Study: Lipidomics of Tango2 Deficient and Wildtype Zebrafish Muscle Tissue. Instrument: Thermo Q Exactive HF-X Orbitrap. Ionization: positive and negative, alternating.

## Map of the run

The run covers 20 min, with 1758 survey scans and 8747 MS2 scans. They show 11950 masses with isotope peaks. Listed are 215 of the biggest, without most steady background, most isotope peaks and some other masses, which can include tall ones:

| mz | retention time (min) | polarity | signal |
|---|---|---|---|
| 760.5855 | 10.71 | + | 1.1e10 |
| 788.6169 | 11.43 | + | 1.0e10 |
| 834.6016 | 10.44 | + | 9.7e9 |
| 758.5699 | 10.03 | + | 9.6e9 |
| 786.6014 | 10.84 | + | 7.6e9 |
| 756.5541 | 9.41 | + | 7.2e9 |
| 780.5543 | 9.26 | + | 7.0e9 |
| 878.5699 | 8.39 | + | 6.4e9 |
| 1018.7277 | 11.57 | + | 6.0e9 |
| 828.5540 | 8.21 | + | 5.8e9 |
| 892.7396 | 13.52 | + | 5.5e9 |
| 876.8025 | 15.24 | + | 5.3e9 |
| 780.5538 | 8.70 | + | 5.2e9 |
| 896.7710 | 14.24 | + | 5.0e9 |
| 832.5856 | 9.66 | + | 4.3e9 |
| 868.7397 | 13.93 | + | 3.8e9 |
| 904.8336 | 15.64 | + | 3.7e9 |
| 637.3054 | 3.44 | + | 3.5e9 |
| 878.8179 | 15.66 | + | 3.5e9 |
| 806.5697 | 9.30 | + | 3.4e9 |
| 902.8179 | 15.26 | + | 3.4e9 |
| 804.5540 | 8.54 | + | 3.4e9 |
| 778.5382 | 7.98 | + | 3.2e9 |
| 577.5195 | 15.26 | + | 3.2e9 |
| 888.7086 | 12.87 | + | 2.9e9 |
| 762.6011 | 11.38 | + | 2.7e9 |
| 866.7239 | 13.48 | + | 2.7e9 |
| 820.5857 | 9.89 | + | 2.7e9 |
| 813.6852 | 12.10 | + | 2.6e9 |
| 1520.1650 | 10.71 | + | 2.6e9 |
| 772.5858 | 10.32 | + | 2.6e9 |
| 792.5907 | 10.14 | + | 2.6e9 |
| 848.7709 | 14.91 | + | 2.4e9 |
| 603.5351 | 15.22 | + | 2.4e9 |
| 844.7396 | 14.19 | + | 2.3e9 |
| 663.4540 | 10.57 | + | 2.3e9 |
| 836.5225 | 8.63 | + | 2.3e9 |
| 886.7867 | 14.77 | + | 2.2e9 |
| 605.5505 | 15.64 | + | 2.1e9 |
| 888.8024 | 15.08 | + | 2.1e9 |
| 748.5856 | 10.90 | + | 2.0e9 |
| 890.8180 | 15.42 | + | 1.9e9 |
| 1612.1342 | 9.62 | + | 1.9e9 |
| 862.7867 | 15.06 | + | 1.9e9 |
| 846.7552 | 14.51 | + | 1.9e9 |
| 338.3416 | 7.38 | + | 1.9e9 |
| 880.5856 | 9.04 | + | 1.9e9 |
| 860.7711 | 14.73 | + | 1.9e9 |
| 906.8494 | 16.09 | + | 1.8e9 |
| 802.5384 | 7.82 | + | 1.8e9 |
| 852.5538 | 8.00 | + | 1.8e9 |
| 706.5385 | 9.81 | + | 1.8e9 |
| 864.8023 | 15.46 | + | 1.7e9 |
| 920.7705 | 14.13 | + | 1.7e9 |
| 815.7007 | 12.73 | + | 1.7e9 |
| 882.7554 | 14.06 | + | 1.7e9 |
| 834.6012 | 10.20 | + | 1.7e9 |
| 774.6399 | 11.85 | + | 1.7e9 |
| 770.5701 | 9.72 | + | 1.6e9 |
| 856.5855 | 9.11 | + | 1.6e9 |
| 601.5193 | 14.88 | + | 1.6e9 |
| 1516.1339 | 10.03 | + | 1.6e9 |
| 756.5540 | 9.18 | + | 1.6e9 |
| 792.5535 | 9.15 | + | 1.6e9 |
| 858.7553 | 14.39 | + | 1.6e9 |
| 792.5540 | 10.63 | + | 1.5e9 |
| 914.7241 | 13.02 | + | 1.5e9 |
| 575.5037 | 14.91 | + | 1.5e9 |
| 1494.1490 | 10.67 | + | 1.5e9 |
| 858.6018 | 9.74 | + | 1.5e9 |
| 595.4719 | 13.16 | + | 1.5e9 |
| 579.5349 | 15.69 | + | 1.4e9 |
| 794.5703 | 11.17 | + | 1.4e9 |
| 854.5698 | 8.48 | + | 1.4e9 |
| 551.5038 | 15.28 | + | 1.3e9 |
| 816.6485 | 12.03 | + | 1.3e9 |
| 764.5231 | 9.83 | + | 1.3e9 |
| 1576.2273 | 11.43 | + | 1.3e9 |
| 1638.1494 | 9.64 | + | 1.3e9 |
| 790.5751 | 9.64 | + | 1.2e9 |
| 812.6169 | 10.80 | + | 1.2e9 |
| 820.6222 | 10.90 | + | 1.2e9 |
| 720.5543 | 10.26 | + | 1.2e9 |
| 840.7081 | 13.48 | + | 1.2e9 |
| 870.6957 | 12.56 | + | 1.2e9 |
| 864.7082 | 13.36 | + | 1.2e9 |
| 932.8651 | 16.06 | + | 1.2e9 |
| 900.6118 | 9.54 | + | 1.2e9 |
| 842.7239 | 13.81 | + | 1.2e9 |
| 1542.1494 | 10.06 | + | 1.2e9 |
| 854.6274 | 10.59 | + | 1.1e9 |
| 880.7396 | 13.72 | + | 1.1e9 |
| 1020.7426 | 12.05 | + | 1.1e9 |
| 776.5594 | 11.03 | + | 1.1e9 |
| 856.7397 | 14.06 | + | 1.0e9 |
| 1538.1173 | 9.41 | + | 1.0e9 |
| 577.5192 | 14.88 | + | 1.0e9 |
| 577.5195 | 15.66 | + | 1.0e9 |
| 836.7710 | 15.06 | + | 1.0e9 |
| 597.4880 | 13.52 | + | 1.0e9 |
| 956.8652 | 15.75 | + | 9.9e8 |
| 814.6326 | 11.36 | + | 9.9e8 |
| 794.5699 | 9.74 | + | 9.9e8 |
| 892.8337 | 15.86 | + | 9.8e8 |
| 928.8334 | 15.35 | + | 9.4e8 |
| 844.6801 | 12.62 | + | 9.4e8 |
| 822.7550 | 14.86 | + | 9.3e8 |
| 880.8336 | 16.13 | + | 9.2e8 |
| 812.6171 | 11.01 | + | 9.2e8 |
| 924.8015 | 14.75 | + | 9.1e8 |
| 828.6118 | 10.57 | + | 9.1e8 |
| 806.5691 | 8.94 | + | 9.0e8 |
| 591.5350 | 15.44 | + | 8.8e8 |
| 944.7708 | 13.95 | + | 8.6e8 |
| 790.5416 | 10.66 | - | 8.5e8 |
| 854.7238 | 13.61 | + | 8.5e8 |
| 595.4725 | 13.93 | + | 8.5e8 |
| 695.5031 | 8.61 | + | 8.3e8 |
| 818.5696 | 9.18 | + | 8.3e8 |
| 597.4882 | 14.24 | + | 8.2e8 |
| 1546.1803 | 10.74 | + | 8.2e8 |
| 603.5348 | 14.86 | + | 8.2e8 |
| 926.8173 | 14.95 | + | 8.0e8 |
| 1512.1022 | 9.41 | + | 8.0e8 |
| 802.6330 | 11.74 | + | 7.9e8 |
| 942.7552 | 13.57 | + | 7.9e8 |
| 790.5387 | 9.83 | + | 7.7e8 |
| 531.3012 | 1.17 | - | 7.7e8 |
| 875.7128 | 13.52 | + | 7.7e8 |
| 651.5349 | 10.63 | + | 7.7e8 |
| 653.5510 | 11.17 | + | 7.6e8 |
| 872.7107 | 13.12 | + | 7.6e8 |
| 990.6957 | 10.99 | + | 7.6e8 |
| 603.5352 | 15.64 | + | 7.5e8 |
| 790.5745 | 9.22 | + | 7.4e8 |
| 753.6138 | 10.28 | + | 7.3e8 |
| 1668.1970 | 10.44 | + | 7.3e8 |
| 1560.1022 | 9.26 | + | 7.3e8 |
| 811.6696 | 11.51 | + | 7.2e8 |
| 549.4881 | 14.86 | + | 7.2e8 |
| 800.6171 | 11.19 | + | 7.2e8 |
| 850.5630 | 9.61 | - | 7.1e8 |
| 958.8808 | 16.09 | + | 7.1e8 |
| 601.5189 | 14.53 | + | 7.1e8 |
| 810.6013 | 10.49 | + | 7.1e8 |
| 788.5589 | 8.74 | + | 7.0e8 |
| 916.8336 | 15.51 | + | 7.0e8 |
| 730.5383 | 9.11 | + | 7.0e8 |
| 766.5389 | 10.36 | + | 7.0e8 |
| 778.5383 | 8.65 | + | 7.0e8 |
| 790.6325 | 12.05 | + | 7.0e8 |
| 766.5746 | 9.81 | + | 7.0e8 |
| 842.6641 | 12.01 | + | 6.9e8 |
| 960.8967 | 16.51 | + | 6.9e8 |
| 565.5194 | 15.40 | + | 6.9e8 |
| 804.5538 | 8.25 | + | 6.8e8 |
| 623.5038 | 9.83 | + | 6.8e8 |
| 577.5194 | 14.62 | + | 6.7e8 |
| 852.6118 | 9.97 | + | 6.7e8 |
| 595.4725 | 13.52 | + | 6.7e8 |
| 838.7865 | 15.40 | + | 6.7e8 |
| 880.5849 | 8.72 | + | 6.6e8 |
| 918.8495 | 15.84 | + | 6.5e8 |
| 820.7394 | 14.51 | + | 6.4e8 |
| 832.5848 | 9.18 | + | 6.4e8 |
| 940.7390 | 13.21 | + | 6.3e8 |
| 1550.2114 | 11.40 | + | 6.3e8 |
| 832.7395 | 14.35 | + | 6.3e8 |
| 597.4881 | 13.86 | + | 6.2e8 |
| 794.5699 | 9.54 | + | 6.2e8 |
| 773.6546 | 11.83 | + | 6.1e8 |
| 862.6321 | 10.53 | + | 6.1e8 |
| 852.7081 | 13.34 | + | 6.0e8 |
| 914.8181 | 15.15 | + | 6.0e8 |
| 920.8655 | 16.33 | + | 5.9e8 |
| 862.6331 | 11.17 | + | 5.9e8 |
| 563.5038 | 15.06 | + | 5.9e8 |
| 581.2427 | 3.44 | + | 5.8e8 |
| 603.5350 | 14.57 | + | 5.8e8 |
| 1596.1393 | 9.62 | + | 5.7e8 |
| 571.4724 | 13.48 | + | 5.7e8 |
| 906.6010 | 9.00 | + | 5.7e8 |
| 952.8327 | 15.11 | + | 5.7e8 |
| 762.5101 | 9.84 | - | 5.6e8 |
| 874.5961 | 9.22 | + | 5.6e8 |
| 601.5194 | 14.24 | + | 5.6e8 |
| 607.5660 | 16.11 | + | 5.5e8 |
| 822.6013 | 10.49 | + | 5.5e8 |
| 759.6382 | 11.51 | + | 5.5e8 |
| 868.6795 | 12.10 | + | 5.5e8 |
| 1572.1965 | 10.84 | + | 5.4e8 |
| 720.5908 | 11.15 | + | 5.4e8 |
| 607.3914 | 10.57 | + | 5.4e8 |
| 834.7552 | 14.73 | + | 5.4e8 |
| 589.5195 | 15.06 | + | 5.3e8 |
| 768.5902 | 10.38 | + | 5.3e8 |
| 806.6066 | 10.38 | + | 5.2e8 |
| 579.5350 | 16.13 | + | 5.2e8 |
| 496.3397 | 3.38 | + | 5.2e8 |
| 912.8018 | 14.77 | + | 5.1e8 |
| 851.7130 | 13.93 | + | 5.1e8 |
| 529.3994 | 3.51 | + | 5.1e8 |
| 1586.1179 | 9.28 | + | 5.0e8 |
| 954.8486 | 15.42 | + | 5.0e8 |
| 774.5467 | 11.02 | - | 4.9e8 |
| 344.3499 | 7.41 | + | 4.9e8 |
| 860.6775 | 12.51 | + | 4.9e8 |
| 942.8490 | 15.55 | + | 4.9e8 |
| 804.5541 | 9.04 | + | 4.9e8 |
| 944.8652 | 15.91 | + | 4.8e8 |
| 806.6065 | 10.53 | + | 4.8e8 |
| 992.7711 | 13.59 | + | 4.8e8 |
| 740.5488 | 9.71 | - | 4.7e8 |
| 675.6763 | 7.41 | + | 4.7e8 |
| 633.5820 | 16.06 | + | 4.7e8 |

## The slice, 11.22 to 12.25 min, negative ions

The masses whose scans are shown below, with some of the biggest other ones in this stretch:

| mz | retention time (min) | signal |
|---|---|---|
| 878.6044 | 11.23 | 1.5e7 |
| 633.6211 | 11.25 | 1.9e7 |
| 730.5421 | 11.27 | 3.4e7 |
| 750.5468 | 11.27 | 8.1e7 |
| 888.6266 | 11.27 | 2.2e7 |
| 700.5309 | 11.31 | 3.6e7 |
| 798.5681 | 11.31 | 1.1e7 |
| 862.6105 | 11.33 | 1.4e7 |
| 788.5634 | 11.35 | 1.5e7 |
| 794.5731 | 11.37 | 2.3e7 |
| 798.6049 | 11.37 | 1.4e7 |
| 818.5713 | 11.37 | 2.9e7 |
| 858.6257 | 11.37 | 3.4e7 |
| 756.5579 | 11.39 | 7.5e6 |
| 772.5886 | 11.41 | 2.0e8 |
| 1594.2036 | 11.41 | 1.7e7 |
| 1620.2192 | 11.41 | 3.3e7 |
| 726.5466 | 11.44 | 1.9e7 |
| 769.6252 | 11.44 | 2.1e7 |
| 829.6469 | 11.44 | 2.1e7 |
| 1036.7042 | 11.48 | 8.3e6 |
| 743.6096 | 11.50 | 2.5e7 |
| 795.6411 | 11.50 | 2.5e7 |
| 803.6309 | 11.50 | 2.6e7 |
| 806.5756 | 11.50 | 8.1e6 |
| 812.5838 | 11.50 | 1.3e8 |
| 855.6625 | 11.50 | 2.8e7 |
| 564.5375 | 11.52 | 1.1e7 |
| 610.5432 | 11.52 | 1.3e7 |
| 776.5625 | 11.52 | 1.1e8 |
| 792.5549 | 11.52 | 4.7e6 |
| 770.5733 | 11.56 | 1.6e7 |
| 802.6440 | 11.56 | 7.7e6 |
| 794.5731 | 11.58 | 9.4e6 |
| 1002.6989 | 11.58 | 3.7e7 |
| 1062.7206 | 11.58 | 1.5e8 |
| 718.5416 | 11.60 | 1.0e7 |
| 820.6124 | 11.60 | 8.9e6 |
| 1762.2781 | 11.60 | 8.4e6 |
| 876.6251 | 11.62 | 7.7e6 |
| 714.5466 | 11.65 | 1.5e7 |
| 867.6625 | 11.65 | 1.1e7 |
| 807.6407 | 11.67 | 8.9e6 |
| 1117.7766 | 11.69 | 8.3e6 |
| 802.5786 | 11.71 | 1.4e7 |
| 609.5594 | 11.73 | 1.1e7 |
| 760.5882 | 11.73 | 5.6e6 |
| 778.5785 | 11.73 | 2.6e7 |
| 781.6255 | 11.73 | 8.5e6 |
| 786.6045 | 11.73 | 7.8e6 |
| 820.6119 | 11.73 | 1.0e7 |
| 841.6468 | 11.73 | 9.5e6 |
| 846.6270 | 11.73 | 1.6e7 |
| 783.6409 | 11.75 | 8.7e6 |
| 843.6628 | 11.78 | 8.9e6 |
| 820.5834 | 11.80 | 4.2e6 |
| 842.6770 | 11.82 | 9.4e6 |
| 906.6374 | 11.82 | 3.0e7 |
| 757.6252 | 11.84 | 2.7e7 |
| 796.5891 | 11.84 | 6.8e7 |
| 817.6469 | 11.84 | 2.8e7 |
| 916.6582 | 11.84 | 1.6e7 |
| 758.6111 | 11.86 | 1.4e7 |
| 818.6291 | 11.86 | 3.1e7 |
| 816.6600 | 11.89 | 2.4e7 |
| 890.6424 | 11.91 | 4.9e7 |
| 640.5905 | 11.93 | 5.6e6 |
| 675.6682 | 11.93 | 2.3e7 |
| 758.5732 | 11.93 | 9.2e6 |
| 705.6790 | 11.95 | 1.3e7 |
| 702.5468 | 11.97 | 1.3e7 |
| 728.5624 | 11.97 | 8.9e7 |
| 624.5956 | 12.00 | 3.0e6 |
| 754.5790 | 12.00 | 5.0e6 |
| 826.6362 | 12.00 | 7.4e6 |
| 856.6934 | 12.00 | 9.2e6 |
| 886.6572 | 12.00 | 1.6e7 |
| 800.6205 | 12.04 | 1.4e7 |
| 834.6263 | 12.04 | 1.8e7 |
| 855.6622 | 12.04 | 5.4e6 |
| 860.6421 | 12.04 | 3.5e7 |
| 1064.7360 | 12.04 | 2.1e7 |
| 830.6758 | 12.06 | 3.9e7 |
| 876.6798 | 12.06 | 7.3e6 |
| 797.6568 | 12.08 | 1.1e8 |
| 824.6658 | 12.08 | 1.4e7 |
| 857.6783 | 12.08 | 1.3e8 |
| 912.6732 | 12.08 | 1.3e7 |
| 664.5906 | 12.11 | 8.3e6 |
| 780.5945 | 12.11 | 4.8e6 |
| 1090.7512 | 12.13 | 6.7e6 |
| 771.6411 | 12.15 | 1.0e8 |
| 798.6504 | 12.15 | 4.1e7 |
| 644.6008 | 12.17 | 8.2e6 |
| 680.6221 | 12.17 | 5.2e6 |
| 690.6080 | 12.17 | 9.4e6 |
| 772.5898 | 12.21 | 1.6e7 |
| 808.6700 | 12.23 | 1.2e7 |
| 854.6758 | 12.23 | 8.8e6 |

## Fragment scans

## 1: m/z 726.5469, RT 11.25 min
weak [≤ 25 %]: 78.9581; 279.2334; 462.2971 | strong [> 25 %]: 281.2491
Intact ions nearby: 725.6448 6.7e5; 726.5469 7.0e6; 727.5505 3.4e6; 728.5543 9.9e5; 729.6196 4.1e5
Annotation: [M-H]- of PE O-36:3, C41H78NO7P.

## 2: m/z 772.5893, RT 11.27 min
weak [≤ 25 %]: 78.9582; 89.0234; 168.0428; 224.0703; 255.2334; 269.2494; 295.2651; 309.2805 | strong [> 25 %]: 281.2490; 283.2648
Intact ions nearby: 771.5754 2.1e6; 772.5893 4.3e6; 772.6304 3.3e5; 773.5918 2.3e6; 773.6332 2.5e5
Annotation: Likely formula C43H84NO8P ([M-H]-, ion C43H83NO8P-). Class: Glycerophospholipids.
Structure candidates for C43H84NO8P [M-H]-, most likely first: PE-NMe2(18:1(11Z)/18:0), CCCCCCC=CCCCCCCCCCC(=O)OCC(COP(=O)(O)OCCN(C)C)OC(=O)CCCCCCCCCCCCCCCCC 0.07; CCCCCCCCC=CCCCCCCCC(=O)OC(COC(=O)CCCCCCCCCCCCCCCCC)COP(=O)([O-])OC[N+](C)(C)C 0.04; other 0.89

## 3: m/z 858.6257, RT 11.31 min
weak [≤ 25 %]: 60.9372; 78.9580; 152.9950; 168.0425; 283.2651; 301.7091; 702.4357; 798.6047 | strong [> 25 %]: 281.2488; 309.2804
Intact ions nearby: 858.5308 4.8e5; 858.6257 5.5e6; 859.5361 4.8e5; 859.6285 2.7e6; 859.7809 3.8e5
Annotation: Level 3: PC 18:1_20:1 | C46H88NO8P | [M+HCOO]-.

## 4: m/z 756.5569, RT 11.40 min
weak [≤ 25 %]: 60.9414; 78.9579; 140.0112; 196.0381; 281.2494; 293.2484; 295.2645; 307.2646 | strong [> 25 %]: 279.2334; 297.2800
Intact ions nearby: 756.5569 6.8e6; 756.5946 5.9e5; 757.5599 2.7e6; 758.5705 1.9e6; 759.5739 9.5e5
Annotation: PE 37:2, C42H80NO8P, [M-H]-; phosphatidylethanolamine by its class-specific fragments.

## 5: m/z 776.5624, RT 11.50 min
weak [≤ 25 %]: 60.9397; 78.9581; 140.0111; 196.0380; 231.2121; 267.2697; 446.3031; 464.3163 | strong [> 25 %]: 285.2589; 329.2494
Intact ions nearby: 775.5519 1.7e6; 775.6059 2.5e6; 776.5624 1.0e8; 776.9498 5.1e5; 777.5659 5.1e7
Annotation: Likely formula C45H80NO7P ([M-H]-, ion C45H79NO7P-). Class: Glycerophospholipids.

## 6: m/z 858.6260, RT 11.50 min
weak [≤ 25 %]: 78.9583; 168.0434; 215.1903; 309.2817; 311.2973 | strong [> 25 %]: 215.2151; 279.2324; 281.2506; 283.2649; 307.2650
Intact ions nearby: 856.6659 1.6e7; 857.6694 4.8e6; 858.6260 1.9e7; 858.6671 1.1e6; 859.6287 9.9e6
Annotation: [M+HCOO]- of PC 38:2, C46H88NO8P.

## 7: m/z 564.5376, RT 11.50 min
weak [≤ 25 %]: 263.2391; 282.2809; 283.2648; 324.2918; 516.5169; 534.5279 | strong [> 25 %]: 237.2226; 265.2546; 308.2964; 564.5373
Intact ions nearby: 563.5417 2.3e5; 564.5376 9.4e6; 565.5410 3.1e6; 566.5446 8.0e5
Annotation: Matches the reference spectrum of Cer 36:1;O2: C36H71NO3, ion [M-H]-. Compound class: ceramide.

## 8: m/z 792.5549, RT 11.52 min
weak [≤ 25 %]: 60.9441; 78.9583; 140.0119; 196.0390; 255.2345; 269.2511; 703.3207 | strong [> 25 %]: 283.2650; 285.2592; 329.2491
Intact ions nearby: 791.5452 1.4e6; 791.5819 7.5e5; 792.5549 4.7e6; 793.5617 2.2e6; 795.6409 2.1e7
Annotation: Fragments are those of a phosphatidylethanolamine. Mass fits PE 18:0_22:5, C45H80NO8P, as [M-H]-.

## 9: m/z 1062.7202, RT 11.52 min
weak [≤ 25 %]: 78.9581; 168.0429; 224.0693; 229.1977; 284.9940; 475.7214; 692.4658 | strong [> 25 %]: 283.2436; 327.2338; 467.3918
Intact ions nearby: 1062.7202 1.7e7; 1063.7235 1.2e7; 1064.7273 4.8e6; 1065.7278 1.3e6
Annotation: [M+HCOO]- of PC 54:12, C62H100NO8P.

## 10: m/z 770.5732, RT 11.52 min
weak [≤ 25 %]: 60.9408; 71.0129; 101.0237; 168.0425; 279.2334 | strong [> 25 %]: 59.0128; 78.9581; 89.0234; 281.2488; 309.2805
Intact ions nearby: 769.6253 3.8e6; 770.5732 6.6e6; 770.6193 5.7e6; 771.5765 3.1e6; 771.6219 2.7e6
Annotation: Lipid: PE 18:1_20:1 (C43H82NO8P, [M-H]-).

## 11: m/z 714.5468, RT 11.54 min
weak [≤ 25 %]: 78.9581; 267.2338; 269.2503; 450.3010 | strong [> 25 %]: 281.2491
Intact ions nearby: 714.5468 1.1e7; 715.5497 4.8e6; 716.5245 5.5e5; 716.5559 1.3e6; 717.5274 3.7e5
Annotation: Likely formula C40H78NO7P ([M-H]-, ion C40H77NO7P-). Class: Glycerophospholipids.

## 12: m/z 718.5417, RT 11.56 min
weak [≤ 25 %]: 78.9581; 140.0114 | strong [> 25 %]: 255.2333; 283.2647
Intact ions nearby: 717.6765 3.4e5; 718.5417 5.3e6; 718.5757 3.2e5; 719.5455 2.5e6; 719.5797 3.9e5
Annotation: phosphatidylethanolamine; PE 16:0_18:0; C39H78NO8P; [M-H]-.

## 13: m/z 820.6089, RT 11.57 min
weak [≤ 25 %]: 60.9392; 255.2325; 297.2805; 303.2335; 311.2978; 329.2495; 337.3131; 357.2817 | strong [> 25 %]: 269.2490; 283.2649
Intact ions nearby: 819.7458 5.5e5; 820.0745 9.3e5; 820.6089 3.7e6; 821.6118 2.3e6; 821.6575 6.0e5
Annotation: Level 3: PC 17:0_18:0 | C43H86NO8P | [M+HCOO]-.

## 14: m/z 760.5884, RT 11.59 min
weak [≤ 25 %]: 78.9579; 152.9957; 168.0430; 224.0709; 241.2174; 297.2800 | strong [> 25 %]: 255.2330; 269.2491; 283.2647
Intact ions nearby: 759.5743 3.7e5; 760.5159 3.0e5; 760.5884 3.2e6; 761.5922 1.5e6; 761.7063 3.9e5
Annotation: Likely formula C42H84NO8P ([M-H]-, ion C42H83NO8P-). Class: Glycerophospholipids.

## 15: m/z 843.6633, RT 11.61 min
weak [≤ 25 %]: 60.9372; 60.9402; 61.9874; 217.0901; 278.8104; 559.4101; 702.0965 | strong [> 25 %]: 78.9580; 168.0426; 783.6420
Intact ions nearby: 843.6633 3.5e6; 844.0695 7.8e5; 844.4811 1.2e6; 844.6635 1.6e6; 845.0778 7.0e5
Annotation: sphingomyelin; SM 41:2;O2; C46H91N2O6P; [M+HCOO]-. Sum composition; the individual chains are not resolved.

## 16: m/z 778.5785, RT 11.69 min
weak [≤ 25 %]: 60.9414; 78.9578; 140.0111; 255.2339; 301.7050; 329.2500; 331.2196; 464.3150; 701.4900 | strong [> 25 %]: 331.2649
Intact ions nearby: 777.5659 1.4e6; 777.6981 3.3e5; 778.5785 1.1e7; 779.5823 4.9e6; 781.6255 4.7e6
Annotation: Likely formula C45H82NO7P ([M-H]-, ion C45H81NO7P-). Class: Glycerophospholipids.

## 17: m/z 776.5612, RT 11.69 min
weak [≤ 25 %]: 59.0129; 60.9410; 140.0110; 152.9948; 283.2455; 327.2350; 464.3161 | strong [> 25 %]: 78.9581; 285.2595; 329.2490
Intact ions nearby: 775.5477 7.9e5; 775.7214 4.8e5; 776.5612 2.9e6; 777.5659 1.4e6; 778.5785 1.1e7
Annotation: Likely formula C45H80NO7P ([M-H]-, ion C45H79NO7P-). Class: Glycerophospholipids.

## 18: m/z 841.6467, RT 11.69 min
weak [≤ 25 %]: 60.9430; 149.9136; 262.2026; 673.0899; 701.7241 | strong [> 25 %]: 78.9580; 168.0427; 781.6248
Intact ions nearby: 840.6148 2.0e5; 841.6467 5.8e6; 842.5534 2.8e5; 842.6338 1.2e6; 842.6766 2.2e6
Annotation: Level 4: C47H90N2O8P-.

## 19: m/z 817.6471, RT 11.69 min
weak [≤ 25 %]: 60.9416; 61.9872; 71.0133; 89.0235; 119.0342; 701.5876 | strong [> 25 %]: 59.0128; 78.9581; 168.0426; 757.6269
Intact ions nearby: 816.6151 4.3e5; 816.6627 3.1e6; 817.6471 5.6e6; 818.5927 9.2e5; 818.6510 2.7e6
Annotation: Level 3: SM 39:1;O2 | C44H89N2O6P | [M+HCOO]-.

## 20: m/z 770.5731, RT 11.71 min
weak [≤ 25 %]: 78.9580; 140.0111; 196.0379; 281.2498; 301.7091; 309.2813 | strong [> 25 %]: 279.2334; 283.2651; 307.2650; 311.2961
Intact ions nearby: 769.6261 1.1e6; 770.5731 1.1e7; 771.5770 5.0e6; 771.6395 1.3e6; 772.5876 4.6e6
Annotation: Fragments are those of a phosphatidylethanolamine. Mass fits PE 38:2, C43H82NO8P, as [M-H]-.

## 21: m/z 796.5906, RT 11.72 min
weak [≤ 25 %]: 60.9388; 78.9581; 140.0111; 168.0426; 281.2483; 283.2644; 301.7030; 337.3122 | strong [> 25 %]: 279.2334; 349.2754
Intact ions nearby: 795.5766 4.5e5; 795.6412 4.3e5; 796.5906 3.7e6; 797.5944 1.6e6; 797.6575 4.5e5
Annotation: Lipid: PE 18:2_22:1 (C45H84NO8P, [M-H]-). Double-bond positions are not determined.

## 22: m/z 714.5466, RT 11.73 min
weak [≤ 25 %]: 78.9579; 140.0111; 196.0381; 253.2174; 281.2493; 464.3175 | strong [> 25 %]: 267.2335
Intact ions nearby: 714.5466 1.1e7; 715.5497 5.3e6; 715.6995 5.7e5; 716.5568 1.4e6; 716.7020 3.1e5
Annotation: Likely formula C40H78NO7P ([M-H]-, ion C40H77NO7P-). Class: Glycerophospholipids.

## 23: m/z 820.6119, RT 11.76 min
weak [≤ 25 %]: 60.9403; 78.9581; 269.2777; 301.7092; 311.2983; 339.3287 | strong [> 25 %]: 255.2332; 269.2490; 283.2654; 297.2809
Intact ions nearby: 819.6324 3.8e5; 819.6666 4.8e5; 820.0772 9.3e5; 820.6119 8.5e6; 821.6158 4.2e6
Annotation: Level 3: PC 35:0 | C43H86NO8P | [M+HCOO]-.

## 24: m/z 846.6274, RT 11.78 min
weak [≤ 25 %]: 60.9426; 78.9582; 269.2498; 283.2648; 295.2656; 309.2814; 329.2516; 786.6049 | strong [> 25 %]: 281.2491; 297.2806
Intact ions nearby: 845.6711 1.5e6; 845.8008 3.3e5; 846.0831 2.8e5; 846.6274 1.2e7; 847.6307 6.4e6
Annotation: phosphatidylcholine; PC 18:1_19:0; C45H88NO8P; [M+HCOO]-. Double-bond positions are not determined.

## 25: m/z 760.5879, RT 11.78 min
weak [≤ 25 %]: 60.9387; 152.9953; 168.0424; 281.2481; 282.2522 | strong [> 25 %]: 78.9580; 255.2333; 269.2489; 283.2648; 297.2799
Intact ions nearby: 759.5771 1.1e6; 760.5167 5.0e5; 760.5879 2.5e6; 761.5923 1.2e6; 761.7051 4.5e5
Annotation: Likely formula C42H84NO8P ([M-H]-, ion C42H83NO8P-). Class: Glycerophospholipids.

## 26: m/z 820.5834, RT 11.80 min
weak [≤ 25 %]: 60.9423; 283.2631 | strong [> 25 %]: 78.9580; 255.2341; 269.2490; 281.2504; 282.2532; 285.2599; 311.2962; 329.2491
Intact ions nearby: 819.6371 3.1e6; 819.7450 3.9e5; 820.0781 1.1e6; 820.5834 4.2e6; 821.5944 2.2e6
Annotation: Lipid: PE 20:0_22:5 (C47H84NO8P, [M-H]-).

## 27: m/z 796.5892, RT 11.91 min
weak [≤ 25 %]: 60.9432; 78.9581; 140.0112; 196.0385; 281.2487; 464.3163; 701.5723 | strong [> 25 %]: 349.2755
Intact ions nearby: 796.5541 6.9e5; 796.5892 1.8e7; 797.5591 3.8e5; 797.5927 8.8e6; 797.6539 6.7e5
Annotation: Likely formula C45H84NO8P ([M-H]-, ion C45H83NO8P-). Class: Glycerophospholipids.
Structure candidates for C45H84NO8P [M-H]-, most likely first: CCCCCCCCCCCCCCCCC=COC(COC(=O)CCCCCCCCCCc1oc(CCCCC)c(C)c1C)COP(=O)(O)OCCN (in silico) 0.09; CCCCCCCCCCCCCCCCC=COCC(COP(=O)(O)OCCN)OC(=O)CCCCCCCCCCc1oc(CCCCC)c(C)c1C (in silico) 0.04; other 0.87

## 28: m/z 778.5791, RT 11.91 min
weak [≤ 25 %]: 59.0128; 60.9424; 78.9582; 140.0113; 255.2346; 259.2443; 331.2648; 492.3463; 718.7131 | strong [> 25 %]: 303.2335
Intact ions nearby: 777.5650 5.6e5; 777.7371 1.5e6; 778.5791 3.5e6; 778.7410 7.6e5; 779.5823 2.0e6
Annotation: Likely formula C45H82NO7P ([M-H]-, ion C45H81NO7P-). Class: Glycerophospholipids.

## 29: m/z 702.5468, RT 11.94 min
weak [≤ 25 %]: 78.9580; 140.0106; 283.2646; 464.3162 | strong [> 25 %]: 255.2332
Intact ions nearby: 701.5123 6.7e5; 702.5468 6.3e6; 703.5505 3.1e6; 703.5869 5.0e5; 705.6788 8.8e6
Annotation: Likely formula C39H78NO7P ([M-H]-, ion C39H77NO7P-). Class: Glycerophospholipids.

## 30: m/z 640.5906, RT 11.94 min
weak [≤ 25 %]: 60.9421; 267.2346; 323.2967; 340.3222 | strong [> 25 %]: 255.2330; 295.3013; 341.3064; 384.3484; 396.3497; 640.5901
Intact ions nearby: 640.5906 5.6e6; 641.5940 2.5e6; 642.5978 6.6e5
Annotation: Likely formula C39H79NO5 ([M-H]-, ion C39H78NO5-). Class: Sphingolipids.

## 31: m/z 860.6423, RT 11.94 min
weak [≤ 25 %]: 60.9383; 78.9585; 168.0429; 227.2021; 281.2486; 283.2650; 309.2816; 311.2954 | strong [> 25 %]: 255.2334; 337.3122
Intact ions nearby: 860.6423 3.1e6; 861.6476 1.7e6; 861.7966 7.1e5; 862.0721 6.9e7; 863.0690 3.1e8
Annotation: [M+HCOO]- of PC 16:0_22:1, C46H90NO8P (rule-based lipid annotation). Double-bond positions are not determined.

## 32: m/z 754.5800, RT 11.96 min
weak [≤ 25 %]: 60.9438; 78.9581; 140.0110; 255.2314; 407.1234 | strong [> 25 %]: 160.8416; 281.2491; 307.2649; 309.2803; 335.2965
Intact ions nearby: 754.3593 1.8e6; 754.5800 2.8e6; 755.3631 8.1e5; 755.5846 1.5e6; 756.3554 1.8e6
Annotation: Ion formula probably C41H79F3NO7-. Another ion of the same compound would help confirm this.

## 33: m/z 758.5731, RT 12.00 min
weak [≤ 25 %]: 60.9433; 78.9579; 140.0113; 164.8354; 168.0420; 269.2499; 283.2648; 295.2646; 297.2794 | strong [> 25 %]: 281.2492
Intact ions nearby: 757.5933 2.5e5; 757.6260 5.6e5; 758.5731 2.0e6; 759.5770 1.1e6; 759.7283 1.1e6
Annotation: Fragments are those of a phosphatidylethanolamine. Mass fits PE 37:1, C42H82NO8P, as [M-H]-.

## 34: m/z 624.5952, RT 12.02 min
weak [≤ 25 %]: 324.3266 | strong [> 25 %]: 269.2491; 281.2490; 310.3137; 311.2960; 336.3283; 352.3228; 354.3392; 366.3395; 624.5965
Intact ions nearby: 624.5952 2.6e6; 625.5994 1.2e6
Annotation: A weak lead: Cer 39:0;O3, C39H79NO4, [M-H]-.

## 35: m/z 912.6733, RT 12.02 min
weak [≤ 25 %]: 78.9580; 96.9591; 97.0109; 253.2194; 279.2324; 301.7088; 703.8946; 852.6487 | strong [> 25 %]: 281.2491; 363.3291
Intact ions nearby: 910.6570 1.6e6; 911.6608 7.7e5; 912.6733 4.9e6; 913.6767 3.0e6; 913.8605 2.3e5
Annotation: Level 3: PC 18:1_24:2 | C50H94NO8P | [M+HCOO]-.

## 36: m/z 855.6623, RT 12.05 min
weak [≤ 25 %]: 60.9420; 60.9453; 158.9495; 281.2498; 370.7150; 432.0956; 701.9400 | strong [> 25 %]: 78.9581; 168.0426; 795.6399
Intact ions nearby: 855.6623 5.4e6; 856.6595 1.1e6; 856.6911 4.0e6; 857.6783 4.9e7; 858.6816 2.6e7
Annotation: Fragments are those of a sphingomyelin. Mass fits SM 42:3;O2, C47H91N2O6P, as [M+HCOO]-.

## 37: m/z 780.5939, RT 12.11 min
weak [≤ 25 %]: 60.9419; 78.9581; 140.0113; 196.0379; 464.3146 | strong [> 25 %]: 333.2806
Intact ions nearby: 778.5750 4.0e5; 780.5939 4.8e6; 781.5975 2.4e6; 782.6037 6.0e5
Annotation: Likely formula C45H84NO7P ([M-H]-, ion C45H83NO7P-). Class: Glycerophospholipids.

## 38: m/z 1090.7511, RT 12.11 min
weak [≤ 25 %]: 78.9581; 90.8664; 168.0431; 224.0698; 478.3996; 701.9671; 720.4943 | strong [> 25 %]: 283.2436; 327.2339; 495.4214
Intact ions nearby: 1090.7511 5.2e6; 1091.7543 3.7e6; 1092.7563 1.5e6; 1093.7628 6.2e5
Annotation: [M+HCOO]- of PC 56:12, C64H104NO8P.

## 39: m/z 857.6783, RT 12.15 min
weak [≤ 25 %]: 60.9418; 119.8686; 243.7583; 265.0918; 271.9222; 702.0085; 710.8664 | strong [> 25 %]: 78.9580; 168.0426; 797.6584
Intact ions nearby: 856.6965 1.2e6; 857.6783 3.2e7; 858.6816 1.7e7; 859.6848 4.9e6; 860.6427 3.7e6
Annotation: sphingomyelin; SM 42:2;O2; C47H93N2O6P; [M+HCOO]-.

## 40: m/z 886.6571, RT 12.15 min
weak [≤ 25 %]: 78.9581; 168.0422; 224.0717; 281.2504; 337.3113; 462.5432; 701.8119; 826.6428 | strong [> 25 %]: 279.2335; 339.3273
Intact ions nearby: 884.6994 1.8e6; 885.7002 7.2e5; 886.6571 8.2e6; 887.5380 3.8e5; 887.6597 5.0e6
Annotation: Likely formula C48H92NO8P ([M+HCOO]-, ion C49H93NO10P-). Class: Glycerophospholipids.

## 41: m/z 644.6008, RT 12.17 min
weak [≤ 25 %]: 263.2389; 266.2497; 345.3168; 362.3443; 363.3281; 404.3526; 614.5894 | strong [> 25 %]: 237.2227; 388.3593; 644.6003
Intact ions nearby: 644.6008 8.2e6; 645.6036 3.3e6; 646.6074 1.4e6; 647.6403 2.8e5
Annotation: Ion formula C42H78NO3-; adduct and structure open. Class: Sphingolipids.

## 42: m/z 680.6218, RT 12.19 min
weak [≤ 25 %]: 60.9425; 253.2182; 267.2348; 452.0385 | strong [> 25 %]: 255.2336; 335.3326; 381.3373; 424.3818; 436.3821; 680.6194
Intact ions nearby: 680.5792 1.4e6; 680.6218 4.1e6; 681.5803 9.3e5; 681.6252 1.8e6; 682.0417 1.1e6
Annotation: Ion formula C42H82NO5-; adduct and structure open. Class: Sphingolipids.

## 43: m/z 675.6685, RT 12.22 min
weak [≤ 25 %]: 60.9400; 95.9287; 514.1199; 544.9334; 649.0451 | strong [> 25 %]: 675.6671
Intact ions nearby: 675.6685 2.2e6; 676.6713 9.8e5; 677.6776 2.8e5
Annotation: Reads as inorganic or metal-containing ion.

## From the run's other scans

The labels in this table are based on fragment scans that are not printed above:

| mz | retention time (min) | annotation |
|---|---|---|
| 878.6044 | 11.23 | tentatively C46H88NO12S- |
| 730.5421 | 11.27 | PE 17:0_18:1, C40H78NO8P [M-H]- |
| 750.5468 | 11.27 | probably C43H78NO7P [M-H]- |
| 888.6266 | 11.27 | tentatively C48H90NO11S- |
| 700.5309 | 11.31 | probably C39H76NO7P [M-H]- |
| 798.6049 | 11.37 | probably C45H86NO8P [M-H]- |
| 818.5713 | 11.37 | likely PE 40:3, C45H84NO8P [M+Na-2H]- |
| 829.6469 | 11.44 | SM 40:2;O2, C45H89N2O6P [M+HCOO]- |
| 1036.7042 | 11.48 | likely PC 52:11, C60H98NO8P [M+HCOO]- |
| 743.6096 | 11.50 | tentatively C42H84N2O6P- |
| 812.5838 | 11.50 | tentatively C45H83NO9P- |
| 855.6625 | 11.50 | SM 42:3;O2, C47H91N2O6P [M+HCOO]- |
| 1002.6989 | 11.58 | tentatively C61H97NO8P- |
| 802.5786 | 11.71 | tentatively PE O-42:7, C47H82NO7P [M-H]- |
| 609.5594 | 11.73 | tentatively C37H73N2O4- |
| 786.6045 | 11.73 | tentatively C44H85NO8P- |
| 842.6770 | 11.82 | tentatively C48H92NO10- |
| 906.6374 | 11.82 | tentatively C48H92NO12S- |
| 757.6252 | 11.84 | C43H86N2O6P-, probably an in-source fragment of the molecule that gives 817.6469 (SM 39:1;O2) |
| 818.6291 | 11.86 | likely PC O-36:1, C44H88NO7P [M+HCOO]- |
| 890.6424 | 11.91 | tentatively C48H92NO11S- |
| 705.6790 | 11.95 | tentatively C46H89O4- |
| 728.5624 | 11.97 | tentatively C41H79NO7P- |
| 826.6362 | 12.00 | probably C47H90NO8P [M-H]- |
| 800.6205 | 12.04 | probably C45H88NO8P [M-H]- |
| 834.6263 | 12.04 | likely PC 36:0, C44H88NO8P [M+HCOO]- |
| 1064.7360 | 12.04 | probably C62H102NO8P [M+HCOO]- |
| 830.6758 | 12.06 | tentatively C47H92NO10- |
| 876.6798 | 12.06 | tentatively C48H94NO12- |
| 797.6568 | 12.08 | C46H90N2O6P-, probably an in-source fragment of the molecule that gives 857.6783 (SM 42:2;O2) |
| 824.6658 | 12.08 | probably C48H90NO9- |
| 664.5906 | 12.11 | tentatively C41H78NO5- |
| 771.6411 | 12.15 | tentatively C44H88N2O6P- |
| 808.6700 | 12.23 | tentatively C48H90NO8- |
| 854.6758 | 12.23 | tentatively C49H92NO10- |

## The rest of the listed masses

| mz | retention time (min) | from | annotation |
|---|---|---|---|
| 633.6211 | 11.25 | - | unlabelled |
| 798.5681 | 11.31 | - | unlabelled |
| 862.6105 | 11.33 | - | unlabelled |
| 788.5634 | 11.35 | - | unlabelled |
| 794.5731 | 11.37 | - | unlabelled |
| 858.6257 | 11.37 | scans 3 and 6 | PC 18:1_20:1, C46H88NO8P [M+HCOO]- |
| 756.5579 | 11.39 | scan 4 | PE 37:2, C42H80NO8P [M-H]- |
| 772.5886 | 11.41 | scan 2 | probably C43H84NO8P [M-H]- |
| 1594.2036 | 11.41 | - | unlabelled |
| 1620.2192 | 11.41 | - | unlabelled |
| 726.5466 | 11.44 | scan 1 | PE O-36:3, C41H78NO7P [M-H]- |
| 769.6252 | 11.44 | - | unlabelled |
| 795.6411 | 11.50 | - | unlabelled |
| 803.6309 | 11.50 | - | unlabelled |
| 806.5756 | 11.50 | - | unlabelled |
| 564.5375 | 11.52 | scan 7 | putatively Cer 36:1;O2, C36H71NO3 [M-H]- |
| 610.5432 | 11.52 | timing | probably [M+HCOO]- of the molecule that gives 564.5375 (putatively Cer 36:1;O2) |
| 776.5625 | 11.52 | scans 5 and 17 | probably C45H80NO7P [M-H]- |
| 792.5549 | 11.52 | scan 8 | PE 18:0_22:5, C45H80NO8P [M-H]- |
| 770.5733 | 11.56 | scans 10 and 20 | PE 18:1_20:1, C43H82NO8P [M-H]- |
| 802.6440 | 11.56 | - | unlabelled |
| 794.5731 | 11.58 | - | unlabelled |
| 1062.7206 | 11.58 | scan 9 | PC 54:12, C62H100NO8P [M+HCOO]- |
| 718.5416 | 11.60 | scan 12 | PE 16:0_18:0, C39H78NO8P [M-H]- |
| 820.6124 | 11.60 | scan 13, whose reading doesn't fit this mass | unlabelled |
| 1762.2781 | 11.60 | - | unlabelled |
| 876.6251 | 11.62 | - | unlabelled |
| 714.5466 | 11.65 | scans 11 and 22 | probably C40H78NO7P [M-H]- |
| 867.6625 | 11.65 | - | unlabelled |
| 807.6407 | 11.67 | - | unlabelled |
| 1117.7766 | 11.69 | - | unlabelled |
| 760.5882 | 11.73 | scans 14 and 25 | probably C42H84NO8P [M-H]- |
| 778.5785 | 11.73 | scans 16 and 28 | probably C45H82NO7P [M-H]- |
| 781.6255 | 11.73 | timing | probably an in-source fragment of the molecule that gives 841.6468 (C47H90N2O8P-) |
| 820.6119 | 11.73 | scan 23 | PC 35:0, C43H86NO8P [M+HCOO]- |
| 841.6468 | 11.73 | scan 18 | C47H90N2O8P- |
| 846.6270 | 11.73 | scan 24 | PC 18:1_19:0, C45H88NO8P [M+HCOO]- |
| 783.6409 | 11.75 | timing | probably an in-source fragment of the molecule that gives 843.6628 (SM 41:2;O2) |
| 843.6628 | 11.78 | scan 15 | SM 41:2;O2, C46H91N2O6P [M+HCOO]- |
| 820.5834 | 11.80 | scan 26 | PE 20:0_22:5, C47H84NO8P [M-H]- |
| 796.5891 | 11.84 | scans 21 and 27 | PE 18:2_22:1, C45H84NO8P [M-H]- |
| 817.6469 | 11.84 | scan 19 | SM 39:1;O2, C44H89N2O6P [M+HCOO]- |
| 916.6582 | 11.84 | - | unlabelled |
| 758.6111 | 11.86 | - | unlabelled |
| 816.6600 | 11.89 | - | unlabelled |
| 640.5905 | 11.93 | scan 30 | probably C39H79NO5 [M-H]- |
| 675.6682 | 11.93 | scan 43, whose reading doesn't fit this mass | unlabelled |
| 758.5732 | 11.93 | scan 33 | PE 37:1, C42H82NO8P [M-H]- |
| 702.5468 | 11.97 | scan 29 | probably C39H78NO7P [M-H]- |
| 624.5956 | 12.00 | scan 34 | tentatively Cer 39:0;O3, C39H79NO4 [M-H]- |
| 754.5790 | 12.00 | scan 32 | tentatively C41H79F3NO7- |
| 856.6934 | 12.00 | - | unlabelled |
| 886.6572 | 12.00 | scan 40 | probably C48H92NO8P [M+HCOO]- |
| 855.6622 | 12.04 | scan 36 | SM 42:3;O2, C47H91N2O6P [M+HCOO]- |
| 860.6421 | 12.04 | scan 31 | PC 16:0_22:1, C46H90NO8P [M+HCOO]- |
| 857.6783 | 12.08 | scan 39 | SM 42:2;O2, C47H93N2O6P [M+HCOO]- |
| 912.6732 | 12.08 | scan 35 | PC 18:1_24:2, C50H94NO8P [M+HCOO]- |
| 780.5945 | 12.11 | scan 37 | probably C45H84NO7P [M-H]- |
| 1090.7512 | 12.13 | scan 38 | PC 56:12, C64H104NO8P [M+HCOO]- |
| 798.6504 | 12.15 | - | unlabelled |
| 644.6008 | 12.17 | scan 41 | C42H78NO3- |
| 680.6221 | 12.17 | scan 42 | C42H82NO5- |
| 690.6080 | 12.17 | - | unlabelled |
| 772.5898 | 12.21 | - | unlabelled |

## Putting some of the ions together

- At 11.52 min, 2 masses probably come from one molecule, putatively Cer 36:1;O2 (C36H71NO3): 564.5375 [M-H]- and 610.5432 [M+HCOO]-.
- At 11.78 min, 2 masses probably come from one molecule, SM 41:2;O2 (C46H91N2O6P): 843.6628 [M+HCOO]- and 783.6409 fragment.
- At 11.84 min, 2 masses probably come from one molecule, SM 39:1;O2 (C44H89N2O6P): 817.6469 [M+HCOO]- and 757.6252 fragment.
- At 12.08 min, 2 masses probably come from one molecule, SM 42:2;O2 (C47H93N2O6P): 857.6783 [M+HCOO]- and 797.6568 fragment.